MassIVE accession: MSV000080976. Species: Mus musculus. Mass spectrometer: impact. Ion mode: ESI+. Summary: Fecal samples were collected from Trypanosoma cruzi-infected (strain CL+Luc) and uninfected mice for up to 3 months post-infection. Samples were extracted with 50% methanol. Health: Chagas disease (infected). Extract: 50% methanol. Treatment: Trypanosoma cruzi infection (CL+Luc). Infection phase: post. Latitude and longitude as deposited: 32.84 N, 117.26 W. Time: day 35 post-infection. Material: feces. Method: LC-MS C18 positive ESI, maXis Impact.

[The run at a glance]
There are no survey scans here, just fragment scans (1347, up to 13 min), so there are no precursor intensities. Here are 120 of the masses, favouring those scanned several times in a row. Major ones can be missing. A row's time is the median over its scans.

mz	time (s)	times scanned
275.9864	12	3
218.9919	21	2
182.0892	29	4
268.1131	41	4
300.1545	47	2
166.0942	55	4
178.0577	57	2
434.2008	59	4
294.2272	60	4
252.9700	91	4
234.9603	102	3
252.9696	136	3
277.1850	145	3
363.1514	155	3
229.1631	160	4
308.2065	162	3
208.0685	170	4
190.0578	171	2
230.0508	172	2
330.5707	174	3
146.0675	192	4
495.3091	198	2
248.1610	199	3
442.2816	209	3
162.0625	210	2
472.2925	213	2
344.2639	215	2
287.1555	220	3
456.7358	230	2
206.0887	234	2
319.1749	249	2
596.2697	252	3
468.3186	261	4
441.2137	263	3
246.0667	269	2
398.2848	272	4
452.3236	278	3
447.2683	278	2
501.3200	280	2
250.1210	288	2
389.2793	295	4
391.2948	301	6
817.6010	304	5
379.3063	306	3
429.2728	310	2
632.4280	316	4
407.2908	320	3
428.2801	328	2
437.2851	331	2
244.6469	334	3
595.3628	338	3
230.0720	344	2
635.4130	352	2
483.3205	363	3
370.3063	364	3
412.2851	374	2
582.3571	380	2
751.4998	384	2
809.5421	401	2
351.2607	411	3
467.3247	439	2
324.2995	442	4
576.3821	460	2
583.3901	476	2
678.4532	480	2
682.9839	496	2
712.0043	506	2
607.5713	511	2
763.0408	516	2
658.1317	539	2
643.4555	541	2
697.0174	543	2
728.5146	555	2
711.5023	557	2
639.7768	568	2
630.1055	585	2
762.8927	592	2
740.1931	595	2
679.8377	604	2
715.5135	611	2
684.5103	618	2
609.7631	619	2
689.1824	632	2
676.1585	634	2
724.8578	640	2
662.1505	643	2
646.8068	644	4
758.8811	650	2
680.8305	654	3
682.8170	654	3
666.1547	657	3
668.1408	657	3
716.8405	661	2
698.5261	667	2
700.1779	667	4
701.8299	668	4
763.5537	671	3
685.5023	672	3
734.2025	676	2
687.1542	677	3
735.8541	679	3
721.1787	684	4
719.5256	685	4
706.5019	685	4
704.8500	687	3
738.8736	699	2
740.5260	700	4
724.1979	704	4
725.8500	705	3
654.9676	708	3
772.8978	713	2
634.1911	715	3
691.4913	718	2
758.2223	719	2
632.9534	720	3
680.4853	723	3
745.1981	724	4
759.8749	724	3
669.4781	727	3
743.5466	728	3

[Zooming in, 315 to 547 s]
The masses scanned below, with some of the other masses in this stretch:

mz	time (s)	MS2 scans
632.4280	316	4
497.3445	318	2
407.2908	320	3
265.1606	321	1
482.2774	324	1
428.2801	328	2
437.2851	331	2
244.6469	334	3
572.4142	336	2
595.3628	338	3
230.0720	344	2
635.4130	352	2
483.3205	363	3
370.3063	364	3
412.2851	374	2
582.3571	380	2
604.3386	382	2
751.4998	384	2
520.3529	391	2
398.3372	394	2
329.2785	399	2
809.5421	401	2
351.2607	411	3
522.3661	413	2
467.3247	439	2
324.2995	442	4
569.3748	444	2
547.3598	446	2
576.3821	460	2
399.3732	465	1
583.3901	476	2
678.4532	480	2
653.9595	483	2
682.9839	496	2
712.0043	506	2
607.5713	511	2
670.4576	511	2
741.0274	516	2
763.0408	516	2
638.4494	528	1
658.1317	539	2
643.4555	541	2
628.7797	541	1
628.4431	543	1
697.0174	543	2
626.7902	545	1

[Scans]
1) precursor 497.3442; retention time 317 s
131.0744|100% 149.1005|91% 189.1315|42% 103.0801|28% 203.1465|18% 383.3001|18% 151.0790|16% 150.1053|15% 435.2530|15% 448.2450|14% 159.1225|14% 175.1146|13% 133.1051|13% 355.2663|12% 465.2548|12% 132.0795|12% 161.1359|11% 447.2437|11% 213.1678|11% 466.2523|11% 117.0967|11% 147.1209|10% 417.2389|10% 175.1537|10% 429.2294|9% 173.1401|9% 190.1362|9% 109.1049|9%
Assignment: Ion formula probably C27H49N2O4S+. This ion alone may not settle the call.
Peak assignments: 133.1051 C7H17S+; 147.1209 C8H19S+; 149.1005 C7H17OS+; 151.0790 C6H15O2S+; 159.1225 C9H19S+; 161.1359 C9H21S+; 175.1146 C9H19OS+; 189.1315 C10H21OS+; 203.1465 C11H23OS+; 213.1678 C13H25S+

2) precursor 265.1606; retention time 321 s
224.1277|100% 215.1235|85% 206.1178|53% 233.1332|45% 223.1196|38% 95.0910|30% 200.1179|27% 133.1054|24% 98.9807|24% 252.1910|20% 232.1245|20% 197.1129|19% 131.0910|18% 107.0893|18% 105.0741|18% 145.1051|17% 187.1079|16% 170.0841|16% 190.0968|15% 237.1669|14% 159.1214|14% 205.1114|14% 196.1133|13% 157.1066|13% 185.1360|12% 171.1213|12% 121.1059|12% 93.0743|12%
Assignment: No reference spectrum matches. Formula: undetermined. Losses from the precursor: CO to 237.1669, CH4O to 233.1332.

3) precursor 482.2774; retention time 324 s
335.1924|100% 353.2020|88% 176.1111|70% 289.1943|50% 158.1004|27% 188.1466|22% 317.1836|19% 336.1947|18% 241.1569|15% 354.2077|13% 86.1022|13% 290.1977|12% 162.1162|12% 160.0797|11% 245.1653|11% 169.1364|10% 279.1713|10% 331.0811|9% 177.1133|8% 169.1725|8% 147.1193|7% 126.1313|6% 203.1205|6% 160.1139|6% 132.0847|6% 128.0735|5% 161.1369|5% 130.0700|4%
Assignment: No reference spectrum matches. Formula: undetermined. Low-mass fragments fit 169.1725 C10H21N2+, 160.1139 C11H14N+.

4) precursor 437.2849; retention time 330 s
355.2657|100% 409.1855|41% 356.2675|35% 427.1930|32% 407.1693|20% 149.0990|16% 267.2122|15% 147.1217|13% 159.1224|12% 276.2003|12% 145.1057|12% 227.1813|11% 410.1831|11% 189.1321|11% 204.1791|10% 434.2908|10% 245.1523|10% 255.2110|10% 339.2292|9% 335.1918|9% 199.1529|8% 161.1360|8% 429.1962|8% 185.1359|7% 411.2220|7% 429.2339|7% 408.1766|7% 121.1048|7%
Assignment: Ion formula probably C27H42KO2+. This ion alone may not settle the call. Much of the strong signal is not assigned to this ion.

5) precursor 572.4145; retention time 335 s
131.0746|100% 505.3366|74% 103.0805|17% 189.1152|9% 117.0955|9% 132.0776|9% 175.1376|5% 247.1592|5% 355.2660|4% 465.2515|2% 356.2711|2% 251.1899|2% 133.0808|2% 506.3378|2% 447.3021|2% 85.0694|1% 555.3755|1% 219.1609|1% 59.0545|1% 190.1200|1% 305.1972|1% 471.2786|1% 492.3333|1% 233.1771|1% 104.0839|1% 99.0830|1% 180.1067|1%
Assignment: Ion formula probably C31H58NO8+. The call may need more than this one scan.

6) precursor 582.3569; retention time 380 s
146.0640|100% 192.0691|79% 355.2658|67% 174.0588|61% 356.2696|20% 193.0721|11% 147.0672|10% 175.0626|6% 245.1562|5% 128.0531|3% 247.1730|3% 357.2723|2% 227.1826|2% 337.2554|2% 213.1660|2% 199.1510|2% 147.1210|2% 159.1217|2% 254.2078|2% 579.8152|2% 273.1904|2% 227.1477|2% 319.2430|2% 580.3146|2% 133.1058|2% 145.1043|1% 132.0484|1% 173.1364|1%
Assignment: Ion formula probably C30H50N3O6S+. What was isolated is the M+2 isotope of that ion.

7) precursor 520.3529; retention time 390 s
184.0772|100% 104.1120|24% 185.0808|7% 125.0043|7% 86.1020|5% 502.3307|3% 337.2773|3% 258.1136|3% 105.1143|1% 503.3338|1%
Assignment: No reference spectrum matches. Candidate ion formulas, none certain: C30H51NO4P+, score 0.63. If right, neutral C30H50NO4P, [M+H]+.

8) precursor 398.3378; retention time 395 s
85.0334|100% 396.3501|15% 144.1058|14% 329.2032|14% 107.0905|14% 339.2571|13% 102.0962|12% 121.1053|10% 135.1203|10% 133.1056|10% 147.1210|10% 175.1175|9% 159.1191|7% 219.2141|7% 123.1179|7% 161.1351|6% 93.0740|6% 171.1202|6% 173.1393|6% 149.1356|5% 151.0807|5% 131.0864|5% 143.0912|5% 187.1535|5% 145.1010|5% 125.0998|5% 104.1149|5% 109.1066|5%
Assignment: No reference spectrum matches. Formula: undetermined. Low-mass fragments fit 131.0864 C10H11+, 123.1179 C9H15+.

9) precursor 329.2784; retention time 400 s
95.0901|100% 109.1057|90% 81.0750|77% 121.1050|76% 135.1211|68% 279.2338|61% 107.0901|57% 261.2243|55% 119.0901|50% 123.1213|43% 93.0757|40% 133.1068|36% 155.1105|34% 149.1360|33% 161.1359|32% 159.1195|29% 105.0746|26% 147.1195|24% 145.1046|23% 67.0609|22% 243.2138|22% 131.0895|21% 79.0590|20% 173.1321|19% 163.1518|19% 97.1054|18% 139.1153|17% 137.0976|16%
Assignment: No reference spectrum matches. Formula: undetermined.

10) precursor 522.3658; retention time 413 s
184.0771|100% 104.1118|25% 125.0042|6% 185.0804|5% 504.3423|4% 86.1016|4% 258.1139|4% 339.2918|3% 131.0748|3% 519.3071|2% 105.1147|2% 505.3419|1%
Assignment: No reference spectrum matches. Candidate ion formulas, none certain: C26H52NO9+, score 0.31.

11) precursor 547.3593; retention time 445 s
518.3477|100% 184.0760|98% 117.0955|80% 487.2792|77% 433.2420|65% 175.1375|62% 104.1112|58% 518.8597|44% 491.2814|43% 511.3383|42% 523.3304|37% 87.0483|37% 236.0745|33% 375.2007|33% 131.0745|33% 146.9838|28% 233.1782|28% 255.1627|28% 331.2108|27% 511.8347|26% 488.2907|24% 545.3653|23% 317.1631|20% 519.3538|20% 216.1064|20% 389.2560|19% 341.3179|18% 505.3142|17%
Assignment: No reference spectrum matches. Formula: undetermined. Losses from the precursor: 2 H2O to 511.3383, C3H6 to 505.3142.

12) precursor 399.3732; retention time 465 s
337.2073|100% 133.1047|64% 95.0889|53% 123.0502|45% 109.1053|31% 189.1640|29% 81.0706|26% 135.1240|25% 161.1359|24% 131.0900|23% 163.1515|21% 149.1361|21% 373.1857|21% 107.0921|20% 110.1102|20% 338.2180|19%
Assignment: Ion formula probably C27H47N2+. A better scan would help confirm this.

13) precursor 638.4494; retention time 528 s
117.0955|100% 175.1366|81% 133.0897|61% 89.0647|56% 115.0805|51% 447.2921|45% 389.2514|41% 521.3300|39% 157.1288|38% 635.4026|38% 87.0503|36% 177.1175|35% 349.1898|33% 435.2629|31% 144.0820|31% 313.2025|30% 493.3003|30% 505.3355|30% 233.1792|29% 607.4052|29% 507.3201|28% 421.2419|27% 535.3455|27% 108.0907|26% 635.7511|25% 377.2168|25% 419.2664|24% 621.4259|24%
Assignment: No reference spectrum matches. Formula: undetermined. Losses from the precursor: NH3 to 621.4259, CH5N to 607.4052. Low-mass fragments fit 144.0820 C10H10N+.

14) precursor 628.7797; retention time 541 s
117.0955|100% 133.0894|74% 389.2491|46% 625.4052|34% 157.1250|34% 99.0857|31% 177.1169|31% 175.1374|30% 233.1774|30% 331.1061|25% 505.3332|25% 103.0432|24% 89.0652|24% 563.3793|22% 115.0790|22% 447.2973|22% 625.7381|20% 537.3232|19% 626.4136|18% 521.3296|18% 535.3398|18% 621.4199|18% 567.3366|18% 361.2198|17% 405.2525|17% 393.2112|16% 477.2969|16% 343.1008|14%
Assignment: Reads as siloxane background ion. A better scan would help confirm this.

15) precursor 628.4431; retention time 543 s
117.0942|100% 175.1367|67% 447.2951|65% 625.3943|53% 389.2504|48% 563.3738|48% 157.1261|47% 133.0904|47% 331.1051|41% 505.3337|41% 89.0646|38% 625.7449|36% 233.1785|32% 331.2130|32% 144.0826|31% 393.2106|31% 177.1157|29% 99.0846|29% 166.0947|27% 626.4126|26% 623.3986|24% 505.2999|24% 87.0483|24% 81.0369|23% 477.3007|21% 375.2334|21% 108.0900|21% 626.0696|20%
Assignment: Reads as siloxane background ion. A better scan would help confirm this.

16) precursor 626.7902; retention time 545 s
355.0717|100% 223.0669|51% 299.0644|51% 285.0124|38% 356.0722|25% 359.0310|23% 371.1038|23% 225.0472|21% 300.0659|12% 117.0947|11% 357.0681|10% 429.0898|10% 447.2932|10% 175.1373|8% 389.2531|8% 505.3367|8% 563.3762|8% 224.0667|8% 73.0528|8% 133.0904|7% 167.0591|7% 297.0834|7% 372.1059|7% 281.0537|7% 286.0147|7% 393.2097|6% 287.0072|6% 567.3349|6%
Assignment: Reads as siloxane background ion.

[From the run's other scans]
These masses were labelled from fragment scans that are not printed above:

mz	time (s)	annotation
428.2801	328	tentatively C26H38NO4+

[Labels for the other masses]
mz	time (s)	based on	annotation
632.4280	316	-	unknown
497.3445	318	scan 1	tentatively C27H49N2O4S+
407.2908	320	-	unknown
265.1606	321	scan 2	unknown
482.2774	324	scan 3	unknown
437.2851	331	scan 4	tentatively C27H42KO2+ (the spectrum may be mixed)
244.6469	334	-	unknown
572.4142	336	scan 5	tentatively C31H58NO8+
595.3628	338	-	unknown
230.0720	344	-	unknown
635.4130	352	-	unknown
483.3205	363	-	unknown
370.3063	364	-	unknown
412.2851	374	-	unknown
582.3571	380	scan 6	perhaps an isotope peak of C30H50N3O6S+
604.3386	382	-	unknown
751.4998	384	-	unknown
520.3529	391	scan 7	unknown
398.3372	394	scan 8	unknown
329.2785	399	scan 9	unknown
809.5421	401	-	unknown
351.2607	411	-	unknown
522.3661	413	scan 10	unknown
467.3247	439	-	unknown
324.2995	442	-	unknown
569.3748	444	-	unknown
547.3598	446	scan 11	unknown
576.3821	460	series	probably an ethoxylated polymer, one of a series 44.026 Da apart in neutral mass
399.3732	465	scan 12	tentatively C27H47N2+
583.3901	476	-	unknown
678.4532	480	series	probably an ethoxylated polymer, one of a series 44.026 Da apart in neutral mass
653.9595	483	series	probably an ethoxylated polymer, one of a series 44.026 Da apart in neutral mass
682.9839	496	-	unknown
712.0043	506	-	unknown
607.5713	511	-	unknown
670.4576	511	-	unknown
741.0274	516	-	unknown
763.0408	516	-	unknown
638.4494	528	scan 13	unknown
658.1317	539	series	probably an ethoxylated polymer, one of a series 44.026 Da apart in neutral mass
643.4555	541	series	probably an ethoxylated polymer, one of a series 44.026 Da apart in neutral mass
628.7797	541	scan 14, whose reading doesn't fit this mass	probably an ethoxylated polymer, one of a series 44.026 Da apart in neutral mass
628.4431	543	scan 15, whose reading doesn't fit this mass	unknown
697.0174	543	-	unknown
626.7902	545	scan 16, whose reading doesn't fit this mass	unknown